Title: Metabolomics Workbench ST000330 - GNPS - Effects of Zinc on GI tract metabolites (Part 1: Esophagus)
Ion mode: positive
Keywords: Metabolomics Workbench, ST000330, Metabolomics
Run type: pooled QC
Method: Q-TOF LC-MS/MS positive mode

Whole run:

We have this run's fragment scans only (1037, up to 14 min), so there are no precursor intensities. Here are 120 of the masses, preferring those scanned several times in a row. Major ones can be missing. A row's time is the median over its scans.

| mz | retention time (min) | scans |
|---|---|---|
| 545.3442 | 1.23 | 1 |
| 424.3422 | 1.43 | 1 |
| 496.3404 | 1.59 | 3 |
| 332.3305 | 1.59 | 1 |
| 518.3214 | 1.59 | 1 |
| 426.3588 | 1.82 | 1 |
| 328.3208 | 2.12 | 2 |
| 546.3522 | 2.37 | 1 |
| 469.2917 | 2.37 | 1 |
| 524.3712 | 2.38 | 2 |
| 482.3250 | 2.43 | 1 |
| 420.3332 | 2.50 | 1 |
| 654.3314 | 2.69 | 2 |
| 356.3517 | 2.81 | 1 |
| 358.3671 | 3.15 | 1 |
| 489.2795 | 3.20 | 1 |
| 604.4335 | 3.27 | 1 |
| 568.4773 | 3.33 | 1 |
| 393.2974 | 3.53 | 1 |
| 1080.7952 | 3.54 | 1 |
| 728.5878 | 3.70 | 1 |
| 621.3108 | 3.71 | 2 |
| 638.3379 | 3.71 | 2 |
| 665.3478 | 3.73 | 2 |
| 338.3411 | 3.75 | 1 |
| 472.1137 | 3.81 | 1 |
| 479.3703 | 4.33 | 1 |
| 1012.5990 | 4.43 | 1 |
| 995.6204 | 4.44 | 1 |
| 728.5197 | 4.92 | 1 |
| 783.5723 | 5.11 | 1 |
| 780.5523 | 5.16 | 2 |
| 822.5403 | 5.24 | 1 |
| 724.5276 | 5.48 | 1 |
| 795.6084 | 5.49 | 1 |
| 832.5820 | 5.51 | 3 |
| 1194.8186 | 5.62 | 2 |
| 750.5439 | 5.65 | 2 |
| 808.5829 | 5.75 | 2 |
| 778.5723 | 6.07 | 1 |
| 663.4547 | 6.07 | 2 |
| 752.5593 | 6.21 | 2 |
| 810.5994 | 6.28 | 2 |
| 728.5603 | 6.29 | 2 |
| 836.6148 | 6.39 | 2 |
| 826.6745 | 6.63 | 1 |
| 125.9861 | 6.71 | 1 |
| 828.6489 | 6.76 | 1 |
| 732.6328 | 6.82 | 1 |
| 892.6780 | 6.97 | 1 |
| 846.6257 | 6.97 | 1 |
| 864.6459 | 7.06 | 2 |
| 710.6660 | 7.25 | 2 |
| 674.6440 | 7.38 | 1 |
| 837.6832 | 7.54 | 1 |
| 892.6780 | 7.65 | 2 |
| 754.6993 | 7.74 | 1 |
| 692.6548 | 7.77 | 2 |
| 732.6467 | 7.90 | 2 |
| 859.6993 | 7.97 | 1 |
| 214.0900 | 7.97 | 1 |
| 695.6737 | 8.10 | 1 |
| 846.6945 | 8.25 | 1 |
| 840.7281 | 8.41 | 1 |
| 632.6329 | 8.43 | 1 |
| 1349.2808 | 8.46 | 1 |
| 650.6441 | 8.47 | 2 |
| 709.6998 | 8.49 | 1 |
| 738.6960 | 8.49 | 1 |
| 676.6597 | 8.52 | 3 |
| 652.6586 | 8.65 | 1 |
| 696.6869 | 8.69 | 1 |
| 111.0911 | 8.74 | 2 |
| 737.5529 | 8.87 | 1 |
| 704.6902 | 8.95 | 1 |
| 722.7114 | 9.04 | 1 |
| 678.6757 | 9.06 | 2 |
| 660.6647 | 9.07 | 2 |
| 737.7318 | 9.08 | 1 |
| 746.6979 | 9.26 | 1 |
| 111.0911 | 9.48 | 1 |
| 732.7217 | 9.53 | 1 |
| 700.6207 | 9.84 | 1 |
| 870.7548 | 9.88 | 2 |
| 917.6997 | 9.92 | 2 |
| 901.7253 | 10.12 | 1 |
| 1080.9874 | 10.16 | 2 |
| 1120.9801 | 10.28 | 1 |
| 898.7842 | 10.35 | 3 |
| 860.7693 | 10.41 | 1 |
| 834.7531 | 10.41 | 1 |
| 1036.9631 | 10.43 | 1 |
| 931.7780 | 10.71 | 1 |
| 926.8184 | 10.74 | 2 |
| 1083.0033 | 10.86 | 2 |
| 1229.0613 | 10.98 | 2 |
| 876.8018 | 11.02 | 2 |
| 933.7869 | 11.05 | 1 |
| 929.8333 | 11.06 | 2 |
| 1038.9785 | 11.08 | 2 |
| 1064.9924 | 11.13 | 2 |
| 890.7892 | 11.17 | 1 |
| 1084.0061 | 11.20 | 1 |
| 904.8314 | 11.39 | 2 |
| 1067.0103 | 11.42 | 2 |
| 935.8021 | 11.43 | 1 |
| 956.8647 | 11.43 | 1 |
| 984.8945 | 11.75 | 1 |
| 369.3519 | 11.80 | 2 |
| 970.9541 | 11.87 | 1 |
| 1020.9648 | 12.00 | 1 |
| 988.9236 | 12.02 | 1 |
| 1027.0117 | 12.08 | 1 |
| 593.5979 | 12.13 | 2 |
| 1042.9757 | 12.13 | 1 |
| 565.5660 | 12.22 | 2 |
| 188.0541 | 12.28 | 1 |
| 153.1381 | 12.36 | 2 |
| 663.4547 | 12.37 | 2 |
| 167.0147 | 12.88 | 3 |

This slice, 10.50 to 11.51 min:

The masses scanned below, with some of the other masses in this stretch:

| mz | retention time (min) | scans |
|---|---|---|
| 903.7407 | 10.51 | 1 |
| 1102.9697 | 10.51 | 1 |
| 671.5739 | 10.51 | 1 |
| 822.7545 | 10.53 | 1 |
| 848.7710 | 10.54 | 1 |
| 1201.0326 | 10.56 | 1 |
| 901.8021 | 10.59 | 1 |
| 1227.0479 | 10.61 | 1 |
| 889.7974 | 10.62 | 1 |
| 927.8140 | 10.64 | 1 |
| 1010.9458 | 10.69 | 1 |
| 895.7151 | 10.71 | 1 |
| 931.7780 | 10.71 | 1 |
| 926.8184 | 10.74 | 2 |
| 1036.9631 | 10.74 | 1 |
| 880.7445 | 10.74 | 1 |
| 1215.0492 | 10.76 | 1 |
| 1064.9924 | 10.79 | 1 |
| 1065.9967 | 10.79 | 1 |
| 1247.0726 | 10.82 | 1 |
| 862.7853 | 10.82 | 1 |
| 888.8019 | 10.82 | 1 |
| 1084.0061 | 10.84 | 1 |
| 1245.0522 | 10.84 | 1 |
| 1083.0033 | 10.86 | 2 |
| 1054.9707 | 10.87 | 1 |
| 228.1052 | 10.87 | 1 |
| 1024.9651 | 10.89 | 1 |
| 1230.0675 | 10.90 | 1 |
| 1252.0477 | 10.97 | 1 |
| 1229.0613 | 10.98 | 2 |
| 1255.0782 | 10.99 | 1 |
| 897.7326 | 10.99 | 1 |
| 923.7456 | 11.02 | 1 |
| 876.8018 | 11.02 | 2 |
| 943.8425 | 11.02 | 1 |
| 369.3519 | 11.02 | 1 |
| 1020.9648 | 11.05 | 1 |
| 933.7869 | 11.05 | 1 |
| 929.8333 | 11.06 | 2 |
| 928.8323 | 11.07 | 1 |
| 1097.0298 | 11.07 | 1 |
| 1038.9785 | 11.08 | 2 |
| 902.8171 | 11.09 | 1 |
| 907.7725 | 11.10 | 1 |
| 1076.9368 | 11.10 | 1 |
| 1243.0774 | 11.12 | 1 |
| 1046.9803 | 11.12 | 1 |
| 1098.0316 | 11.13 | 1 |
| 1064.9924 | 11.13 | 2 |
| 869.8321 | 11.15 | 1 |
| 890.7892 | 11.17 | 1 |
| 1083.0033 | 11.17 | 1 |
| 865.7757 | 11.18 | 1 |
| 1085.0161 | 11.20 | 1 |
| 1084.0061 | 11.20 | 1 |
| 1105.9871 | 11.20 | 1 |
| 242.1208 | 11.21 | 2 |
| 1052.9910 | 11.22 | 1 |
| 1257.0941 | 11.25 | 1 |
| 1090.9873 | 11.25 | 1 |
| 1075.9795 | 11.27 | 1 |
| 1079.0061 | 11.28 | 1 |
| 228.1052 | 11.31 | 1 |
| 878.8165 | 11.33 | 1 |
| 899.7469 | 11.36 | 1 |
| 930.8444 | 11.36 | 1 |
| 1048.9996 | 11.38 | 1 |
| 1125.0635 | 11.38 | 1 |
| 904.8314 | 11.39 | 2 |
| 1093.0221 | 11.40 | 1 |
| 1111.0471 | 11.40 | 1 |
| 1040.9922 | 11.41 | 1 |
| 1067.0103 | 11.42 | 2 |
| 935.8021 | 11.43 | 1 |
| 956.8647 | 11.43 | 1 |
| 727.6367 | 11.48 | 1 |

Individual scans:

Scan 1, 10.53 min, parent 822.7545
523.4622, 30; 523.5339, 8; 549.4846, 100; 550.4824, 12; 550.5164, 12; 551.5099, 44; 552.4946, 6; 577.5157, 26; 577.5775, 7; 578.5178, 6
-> C51H100NO6+; most likely C51H96O6 as [M+NH4]+. No structure assigned. Likely class: Glycerolipids.
Annotated peaks: 549.4846: C35H65O4+; 550.5164: C35H68NO3+; 552.4946: C34H66NO4+; 577.5157: C37H69O4+

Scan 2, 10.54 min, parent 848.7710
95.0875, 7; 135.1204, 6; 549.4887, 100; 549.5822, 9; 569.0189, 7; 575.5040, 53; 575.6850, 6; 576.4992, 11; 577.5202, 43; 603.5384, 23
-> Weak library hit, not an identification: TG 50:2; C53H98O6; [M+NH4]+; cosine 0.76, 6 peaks.

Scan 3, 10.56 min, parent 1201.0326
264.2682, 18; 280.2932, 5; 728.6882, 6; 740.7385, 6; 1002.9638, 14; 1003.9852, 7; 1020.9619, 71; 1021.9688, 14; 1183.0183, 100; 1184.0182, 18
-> C74H138NO10+; most likely C74H137NO10 as [M+H]+. No structure assigned.
Annotated peaks: 728.6882: C48H90NO3+; 1003.9852: C73H127+; 1020.9619: C68H126NO4+; 1021.9688: C65H129O7+; 1183.0183: C74H136NO9+ loss of H2O; 1184.0182: C74H137NO9+•

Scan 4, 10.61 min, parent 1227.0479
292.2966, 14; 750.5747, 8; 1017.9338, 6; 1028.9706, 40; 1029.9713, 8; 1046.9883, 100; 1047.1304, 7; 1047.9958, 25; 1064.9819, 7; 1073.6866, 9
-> Tentative composition C76H140NO10+.
Ranked candidates for C76H139NO10 [M+H]+: CCCCCC=CCC=CCCCCCCCCCCCC(=O)OCCCCCCCCCCCC=CCC=CCCCCCCCCCCCCCCCCCC(=O)NC(COC1OC(CO)C(O)C(O)C1O)C(O)C=CCCCCCCCCC (0.07); CCCCCC=CCC=CCCCCCCCCCC(=O)OCCCCCCCCCCCC=CCC=CCCCCCCCCCCCCCCCCCCCC(=O)NC(COC1OC(CO)C(O)C(O)C1O)C(O)C=CCCCCCCCCC (0.07); CCCCCCC=CCC=CCCCCCCCC(=O)OCCCCCCCCCCCC=CCC=CCCCCCCCCCCCCCCCCCCCC(=O)NC(COC1OC(CO)C(O)C(O)C1O)C(O)C=CCCCCCCCCCC (0.03); not listed (0.83)
Annotated peaks: 1017.9338: C65H125O7+; 1046.9883: C71H130O4+•; 1047.9958: C71H131O4+

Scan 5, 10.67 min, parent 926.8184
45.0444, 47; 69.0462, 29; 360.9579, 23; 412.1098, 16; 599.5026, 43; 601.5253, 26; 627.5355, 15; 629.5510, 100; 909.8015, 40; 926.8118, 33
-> Ion formula C59H108NO6+; adduct and structure open.

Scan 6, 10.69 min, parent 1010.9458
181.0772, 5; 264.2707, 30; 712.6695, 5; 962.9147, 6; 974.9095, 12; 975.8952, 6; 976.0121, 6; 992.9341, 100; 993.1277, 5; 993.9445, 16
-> Tentative composition C66H124NO5+.
Ranked candidates for C66H123NO5 [M+H]+: CCCCC=CCCCCCCCC(=O)OCCCCCCCCCCCCCC=CCC=CCCCCCCCCCCCCCCCCCCCC(=O)NC(CO)C(O)C=CCCCCCCCCC (0.04); CCCCCCCCC=CCCCCCCCC(=O)OCCCCCCCCCCCC=CCC=CCCCCCCCCCCCCCC(=O)NC(CO)C(O)C=CCCCCCCCCCCCCC (0.04); CCCC=CCC=CCCCCCCCC(=O)OCCCCCCCCCCCCCCC=CCCCCCCCCCCCCCCCC(=O)NC(CO)C(O)C=CCCCCCCCCCCCCC (0.04); CCCCCC=CCCCCCCCC(=O)OCCCCCCCCCCCC=CCC=CCCCCCCCCCCCCCCCCCCCC(=O)NC(CO)C(O)C=CCCCCCCCCCC (0.03); CCCCCCC=CCCCCCCCC(=O)OCCCCCCCCCCCC=CCC=CCCCCCCCCCCCCCCCCCC(=O)NC(CO)C(O)C=CCCCCCCCCCCC (0.03); not listed (0.82)
Annotated peaks: 992.9341: C66H122NO4+ loss of H2O

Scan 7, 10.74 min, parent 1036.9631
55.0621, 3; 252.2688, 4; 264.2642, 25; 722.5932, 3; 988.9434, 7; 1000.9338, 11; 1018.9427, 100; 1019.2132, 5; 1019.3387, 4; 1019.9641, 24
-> C68H126NO5+; most likely C68H125NO5 as [M+H]+. No structure assigned.

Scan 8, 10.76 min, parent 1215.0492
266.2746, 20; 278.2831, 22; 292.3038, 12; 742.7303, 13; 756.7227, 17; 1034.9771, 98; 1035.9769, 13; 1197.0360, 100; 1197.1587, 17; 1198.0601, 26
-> Tentative composition C75H140NO10+.

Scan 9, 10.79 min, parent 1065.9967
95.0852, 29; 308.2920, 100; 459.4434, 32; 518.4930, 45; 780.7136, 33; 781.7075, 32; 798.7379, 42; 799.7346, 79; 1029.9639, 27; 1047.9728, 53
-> Unknown.

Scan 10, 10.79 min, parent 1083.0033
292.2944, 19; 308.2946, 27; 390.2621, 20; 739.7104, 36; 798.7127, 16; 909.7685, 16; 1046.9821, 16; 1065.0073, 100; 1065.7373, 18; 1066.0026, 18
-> Tentative composition C70H132NO6+.

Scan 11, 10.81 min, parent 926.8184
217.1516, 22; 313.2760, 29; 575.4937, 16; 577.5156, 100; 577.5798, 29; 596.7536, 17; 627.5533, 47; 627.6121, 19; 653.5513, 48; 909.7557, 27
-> C59H108NO6+; most likely C59H104O6 as [M+NH4]+. No structure assigned.

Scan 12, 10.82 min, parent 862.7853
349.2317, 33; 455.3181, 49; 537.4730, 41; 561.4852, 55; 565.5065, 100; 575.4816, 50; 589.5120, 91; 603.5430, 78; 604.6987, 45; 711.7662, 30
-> Ion formula C54H104NO6+; adduct and structure open.

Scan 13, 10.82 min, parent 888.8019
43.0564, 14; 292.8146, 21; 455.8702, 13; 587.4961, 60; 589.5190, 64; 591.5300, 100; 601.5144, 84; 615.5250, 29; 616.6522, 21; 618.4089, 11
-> triacylglycerol; TG 53:3; C56H102O6; [M+NH4]+.
Annotated peaks: 591.5300: C38H71O4+; 601.5144: C39H69O4+

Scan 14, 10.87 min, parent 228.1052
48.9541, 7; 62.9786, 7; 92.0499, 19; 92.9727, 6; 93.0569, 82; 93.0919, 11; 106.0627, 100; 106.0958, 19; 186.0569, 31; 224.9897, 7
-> Tentative composition C11H18NO2S+. This spectrum alone may not be enough to confirm it.
Annotated peaks: 92.0499: C6H6N+; 93.0569: C6H7N+•; 186.0569: C8H12NO2S+ loss of C3H6

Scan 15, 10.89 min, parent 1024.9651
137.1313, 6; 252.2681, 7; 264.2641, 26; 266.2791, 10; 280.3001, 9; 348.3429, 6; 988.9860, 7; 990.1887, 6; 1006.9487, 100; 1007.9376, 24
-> Precursor loses H2O to 1006.9487.

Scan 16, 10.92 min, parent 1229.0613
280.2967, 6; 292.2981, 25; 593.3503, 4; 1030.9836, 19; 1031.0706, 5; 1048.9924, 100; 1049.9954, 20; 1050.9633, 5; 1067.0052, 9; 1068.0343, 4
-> Tentative composition C76H142NO10+.
Annotated peaks: 292.2981: C20H38N+; 1030.9836: C70H128NO3+; 1048.9924: C70H130NO4+; 1067.0052: C70H132NO5+

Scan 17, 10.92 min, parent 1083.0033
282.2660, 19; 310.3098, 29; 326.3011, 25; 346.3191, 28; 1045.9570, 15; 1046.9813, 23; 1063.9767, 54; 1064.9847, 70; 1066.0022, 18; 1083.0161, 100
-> Tentative composition C70H132NO6+.

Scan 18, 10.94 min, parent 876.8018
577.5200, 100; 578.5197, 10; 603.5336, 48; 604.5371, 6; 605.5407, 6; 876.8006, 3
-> Ion formula C55H106NO6+; adduct and structure open. A better scan would help confirm this.

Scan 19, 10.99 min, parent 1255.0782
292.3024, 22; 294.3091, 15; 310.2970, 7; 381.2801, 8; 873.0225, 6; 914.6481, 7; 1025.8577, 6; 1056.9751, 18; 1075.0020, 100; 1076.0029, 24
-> Tentative composition C78H144NO10+.
Annotated peaks: 1056.9751: C72H128O4+•; 1075.0020: C76H130O2+•

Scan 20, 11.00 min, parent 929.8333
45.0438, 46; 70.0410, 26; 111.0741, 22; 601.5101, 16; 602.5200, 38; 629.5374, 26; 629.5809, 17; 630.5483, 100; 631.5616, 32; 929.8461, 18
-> Tentative composition C59H110NO6+. What was isolated is the M+1 isotope of that ion.

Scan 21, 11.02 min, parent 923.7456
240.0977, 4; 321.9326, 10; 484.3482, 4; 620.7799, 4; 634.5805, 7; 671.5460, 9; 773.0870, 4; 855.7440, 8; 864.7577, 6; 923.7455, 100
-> Ion formula C57H104KO6+; adduct and structure open. This ion alone may not settle the call.

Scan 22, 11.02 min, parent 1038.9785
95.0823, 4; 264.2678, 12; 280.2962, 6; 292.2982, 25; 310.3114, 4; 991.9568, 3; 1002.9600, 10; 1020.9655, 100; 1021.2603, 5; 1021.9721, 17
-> C68H128NO5+; most likely C68H127NO5 as [M+H]+. No structure assigned. Likely class: Fatty Acyls.
Ranked candidates for C68H127NO5 [M+H]+: CCCCCC=CCC=CCCCCCCCC(=O)OCCCCCCCCCC=CCCCCCCCCCCCCCCCCCCCCC(=O)NC(CO)C(O)C=CCCCCCCCCCCCCC (0.20); CCCCCCCCC=CCCCCCCCC(=O)OCCCCCCCCCCCC=CCC=CCCCCCCCCCCCCCCCC(=O)NC(CO)C(O)C=CCCCCCCCCCCCCC (0.17); CCCCCCCCCC=CCCCCCCCC(=O)OCCCCCCCCCCCC=CCC=CCCCCCCCCCCCCCC(=O)NC(CO)C(O)C=CCCCCCCCCCCCCCC (0.05); CCCCCCCCC=CCCCCCCCCCC(=O)OCCCCCCCCCCCC=CCC=CCCCCCCCCCCCC(=O)NC(CO)C(O)C=CCCCCCCCCCCCCCCC (0.05); CCCCC=CCCCCCCCC(=O)OCCCCCCCCCCCCCCCC=CCC=CCCCCCCCCCCCCCCCCCCCC(=O)NC(CO)C(O)C=CCCCCCCCCC (0.04); not listed (0.49)
Annotated peaks: 264.2678: C18H34N+; 292.2982: C20H38N+; 1020.9655: C68H126NO4+ loss of H2O; 1021.9721: C68H127NO4+•

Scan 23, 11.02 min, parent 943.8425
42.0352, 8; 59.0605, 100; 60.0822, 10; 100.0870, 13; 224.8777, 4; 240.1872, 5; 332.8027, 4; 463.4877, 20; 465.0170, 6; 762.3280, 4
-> Tentative composition C59H111N2O6+. This ion alone may not settle the call.
Annotated peaks: 59.0605: C2H7N2+

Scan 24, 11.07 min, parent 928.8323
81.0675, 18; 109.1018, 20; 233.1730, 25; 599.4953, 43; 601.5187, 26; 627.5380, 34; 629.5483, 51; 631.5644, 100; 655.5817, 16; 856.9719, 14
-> Ion formula C59H110NO6+; adduct and structure open. Likely class: Glycerolipids.
Annotated peaks: 233.1730: C12H25O4+; 629.5483: C41H73O4+; 631.5644: C41H75O4+; 655.5817: C40H79O6+

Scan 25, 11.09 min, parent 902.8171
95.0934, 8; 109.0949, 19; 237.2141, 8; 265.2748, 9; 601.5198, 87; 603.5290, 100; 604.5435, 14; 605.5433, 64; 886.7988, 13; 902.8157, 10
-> Lipid: TG 54:3 (C57H104O6, [M+NH4]+). Only the total of carbons and double bonds is known.

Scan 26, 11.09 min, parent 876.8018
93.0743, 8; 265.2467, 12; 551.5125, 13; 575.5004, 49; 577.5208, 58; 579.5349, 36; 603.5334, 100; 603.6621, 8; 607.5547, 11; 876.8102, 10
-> triacylglycerol; TG 52:2; C55H102O6; [M+NH4]+. Sum composition; the individual chains are not resolved.
Annotated peaks: 575.5004: C37H67O4+

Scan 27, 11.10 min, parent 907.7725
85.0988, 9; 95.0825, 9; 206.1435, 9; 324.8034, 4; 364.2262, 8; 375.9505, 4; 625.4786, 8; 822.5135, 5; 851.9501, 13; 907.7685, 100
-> Appears at about the same time as scan 25, and the two masses fit one molecule, C57H104O6, as [M+NH4]+ there and [M+Na]+ here. That would make the ion C57H104NaO6+.

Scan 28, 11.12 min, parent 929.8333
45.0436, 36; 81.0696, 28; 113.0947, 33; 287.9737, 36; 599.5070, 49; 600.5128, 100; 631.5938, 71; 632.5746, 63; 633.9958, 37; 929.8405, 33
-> Tentative composition C59H110NO6+. What was isolated is the M+1 isotope of that ion.

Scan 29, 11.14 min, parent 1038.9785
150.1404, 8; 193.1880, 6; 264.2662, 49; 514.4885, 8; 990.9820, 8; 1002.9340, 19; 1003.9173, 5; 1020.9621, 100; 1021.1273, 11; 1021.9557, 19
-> C68H128NO5+; most likely C68H127NO5 as [M+H]+. No structure assigned. Likely class: Fatty Acyls.
Ranked candidates for C68H127NO5 [M+H]+: CCCCCC=CCC=CCCCCCCCC(=O)OCCCCCCCCCC=CCCCCCCCCCCCCCCCCCCCCC(=O)NC(CO)C(O)C=CCCCCCCCCCCCCC (0.19); CCCCCCCCC=CCCCCCCCCCC(=O)OCCCCCCCCCCCC=CCC=CCCCCCCCCCCCC(=O)NC(CO)C(O)C=CCCCCCCCCCCCCCCC (0.06); CCCCCCCCCC=CCCCCCCCCCC(=O)OCCCCCCCCCCCC=CCC=CCCCCCCCCCC(=O)NC(CO)C(O)C=CCCCCCCCCCCCCCCCC (0.06); CCCCC=CCCCCCCCC(=O)OCCCCCCCCCCCCCCCC=CCC=CCCCCCCCCCCCCCCCCCCCC(=O)NC(CO)C(O)C=CCCCCCCCCC (0.05); CCCCCCCCC=CCCCCCCCC(=O)OCCCCCCCCCCCC=CCC=CCCCCCCCCCCCCCCCC(=O)NC(CO)C(O)C=CCCCCCCCCCCCCC (0.05); not listed (0.59)
Annotated peaks: 264.2662: C18H34N+; 1020.9621: C68H126NO4+ loss of H2O

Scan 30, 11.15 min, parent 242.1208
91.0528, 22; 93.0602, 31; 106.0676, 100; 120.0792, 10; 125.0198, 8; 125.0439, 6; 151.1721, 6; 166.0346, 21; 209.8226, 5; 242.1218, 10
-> C12H20NO2S+; most likely C12H19NO2S as [M+H]+. No structure assigned.
Annotated peaks: 91.0528: C7H7+; 106.0676: C4H12NS+; 120.0792: C8H10N+; 242.1218: precursor

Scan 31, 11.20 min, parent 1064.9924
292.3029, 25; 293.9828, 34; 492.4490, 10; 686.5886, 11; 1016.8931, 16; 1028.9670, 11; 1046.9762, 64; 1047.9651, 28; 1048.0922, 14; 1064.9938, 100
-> Precursor loses H2O to 1046.9762, 2 H2O to 1028.9670.

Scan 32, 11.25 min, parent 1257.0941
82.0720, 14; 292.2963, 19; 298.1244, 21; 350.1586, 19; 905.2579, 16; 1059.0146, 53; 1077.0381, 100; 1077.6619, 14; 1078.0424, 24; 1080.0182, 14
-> Tentative composition C78H146NO10+.
Annotated peaks: 350.1586: C18H24NO6+; 1059.0146: C72H132NO3+; 1077.0381: C76H134NO+

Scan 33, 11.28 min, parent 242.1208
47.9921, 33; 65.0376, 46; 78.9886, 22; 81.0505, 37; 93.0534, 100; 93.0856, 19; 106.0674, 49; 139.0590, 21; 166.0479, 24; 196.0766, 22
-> Tentative composition C12H20NO2S+. A better scan would help confirm this. Much of the strong signal is not assigned to this ion.

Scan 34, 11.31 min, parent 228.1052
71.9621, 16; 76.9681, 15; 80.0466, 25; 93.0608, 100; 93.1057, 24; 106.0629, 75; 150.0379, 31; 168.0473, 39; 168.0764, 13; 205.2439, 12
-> Tentative composition C11H18NO2S+. This spectrum alone may not be enough to confirm it.

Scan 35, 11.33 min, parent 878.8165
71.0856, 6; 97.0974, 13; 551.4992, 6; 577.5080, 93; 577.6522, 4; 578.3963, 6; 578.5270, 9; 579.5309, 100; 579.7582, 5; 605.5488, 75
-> Level 3: TG 52:1 | C55H104O6 | [M+NH4]+.
Annotated peaks: 71.0856: C5H11+; 551.4992: C35H67O4+; 579.5309: C37H71O4+; 605.5488: C39H73O4+

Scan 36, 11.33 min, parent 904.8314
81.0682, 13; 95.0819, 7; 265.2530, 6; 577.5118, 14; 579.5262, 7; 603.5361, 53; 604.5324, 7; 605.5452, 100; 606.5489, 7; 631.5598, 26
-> Ion formula C57H110NO6+; adduct and structure open. A better scan would help confirm this.

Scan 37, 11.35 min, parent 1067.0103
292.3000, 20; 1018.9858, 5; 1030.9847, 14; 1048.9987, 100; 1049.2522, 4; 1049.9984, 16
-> Tentative composition C70H132NO5+.

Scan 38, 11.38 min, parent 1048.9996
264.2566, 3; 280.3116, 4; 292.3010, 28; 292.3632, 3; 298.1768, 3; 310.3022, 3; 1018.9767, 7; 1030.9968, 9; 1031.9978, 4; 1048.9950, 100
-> Tentative composition C70H130NO4+. This ion alone may not settle the call.

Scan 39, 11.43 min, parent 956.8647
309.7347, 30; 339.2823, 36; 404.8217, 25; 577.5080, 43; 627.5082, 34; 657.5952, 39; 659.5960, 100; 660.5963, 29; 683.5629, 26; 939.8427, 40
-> Ion formula C61H114NO6+; adduct and structure open.

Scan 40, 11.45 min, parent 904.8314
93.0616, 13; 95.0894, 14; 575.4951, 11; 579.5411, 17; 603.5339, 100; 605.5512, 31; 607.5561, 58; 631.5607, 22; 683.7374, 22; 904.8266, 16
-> Ion formula C57H110NO6+; adduct and structure open.

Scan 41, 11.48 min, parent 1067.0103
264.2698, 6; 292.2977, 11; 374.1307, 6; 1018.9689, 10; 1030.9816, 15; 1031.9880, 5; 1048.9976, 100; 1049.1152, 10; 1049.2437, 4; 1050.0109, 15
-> C70H132NO5+; most likely C70H131NO5 as [M+H]+. No structure assigned.

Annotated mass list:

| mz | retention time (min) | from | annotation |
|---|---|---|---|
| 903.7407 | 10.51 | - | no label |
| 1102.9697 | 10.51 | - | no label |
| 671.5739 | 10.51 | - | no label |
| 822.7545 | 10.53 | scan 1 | probably C51H96O6 [M+NH4]+ |
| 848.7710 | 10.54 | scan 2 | no label |
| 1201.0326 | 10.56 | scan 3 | probably C74H137NO10 [M+H]+ |
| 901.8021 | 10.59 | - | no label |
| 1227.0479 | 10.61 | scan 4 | tentatively C76H140NO10+ |
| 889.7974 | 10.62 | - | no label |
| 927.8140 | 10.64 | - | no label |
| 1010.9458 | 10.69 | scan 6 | tentatively C66H124NO5+ |
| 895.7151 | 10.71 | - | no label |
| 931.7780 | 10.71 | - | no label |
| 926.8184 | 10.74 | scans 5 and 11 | probably C59H104O6 [M+NH4]+ |
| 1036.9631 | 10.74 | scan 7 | probably C68H125NO5 [M+H]+ |
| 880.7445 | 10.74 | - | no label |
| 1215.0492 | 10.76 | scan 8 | tentatively C75H140NO10+ |
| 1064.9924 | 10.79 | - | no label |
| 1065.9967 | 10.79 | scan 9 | no label |
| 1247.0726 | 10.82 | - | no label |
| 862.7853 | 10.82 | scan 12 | probably C54H104NO6+ |
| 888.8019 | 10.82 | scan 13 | TG 53:3, C56H102O6 [M+NH4]+ |
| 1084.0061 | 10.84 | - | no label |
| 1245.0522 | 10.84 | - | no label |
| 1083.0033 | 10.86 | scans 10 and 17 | tentatively C70H132NO6+ |
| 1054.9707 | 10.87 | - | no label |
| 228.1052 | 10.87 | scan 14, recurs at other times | tentatively C11H18NO2S+ (perhaps background, or a peak's tail) |
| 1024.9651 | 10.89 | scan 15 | no label |
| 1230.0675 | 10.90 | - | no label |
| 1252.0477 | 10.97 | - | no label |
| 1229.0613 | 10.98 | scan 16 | tentatively C76H142NO10+ |
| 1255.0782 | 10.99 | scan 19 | tentatively C78H144NO10+ |
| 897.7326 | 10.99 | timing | probably [M+K]+ of the molecule that gives 876.8018 (TG 52:2) |
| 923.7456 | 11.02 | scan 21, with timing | probably [M+K]+ of the molecule that gives 902.8171 (TG 54:3) |
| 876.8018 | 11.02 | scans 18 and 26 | TG 52:2, C55H102O6 [M+NH4]+ |
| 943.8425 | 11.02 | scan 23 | tentatively C59H111N2O6+ |
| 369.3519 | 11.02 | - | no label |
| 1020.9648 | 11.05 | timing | probably [M+H-H2O]+ of the molecule that gives 1038.9785 (C68H127NO5) |
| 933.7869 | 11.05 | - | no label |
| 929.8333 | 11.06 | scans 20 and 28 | perhaps an isotope peak of C59H110NO6+ |
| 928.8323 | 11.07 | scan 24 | C59H110NO6+ |
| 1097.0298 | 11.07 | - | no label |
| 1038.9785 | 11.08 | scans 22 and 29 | probably C68H127NO5 [M+H]+ |
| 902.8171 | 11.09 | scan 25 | TG 54:3, C57H104O6 [M+NH4]+ |
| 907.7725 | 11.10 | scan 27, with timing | probably [M+Na]+ of the molecule that gives 902.8171 (TG 54:3) |
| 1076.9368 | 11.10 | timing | probably [M+K]+ of the molecule that gives 1038.9785 (C68H127NO5) |
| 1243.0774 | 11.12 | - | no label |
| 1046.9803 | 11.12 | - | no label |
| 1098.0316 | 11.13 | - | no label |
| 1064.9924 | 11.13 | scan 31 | no label |
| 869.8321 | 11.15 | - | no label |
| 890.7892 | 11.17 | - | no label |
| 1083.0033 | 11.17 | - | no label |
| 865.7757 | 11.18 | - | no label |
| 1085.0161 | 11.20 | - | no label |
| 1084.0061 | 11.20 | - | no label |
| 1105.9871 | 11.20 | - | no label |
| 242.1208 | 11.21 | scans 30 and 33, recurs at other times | probably C12H19NO2S [M+H]+ (perhaps background, or a peak's tail) |
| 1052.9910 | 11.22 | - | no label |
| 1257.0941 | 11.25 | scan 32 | tentatively C78H146NO10+ |
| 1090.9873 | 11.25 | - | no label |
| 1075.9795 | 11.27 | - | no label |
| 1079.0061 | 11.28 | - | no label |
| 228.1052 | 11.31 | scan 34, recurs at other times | tentatively C11H18NO2S+ (perhaps background, or a peak's tail) |
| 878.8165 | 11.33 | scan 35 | TG 52:1, C55H104O6 [M+NH4]+ |
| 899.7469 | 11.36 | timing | probably [M+K]+ of the molecule that gives 878.8165 (TG 52:1) |
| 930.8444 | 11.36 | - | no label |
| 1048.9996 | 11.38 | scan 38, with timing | probably [M+H-H2O]+ of the molecule that gives 1067.0103 (C70H131NO5) |
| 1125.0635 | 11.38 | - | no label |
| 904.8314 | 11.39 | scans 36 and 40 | probably C57H110NO6+ |
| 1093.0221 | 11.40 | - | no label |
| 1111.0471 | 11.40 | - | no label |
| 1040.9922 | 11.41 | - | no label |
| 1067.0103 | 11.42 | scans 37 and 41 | probably C70H131NO5 [M+H]+ |
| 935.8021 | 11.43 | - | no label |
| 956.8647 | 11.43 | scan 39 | probably C61H114NO6+ |
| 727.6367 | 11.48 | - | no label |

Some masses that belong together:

- At 11.02 min, 2 masses probably come from one molecule, TG 52:2 (C55H102O6): 876.8018 [M+NH4]+ and 897.7326 [M+K]+.
- At 11.08 min, 3 masses probably come from one molecule, C68H127NO5: 1038.9785 [M+H]+, 1076.9368 [M+K]+ and 1020.9648 [M+H-H2O]+.
- At 11.09 min, 3 masses probably come from one molecule, TG 54:3 (C57H104O6): 902.8171 [M+NH4]+, 907.7725 [M+Na]+ and 923.7456 [M+K]+.
- At 11.33 min, 2 masses probably come from one molecule, TG 52:1 (C55H104O6): 878.8165 [M+NH4]+ and 899.7469 [M+K]+.
- At 11.42 min, 2 masses probably come from one molecule, C70H131NO5: 1067.0103 [M+H]+ and 1048.9996 [M+H-H2O]+.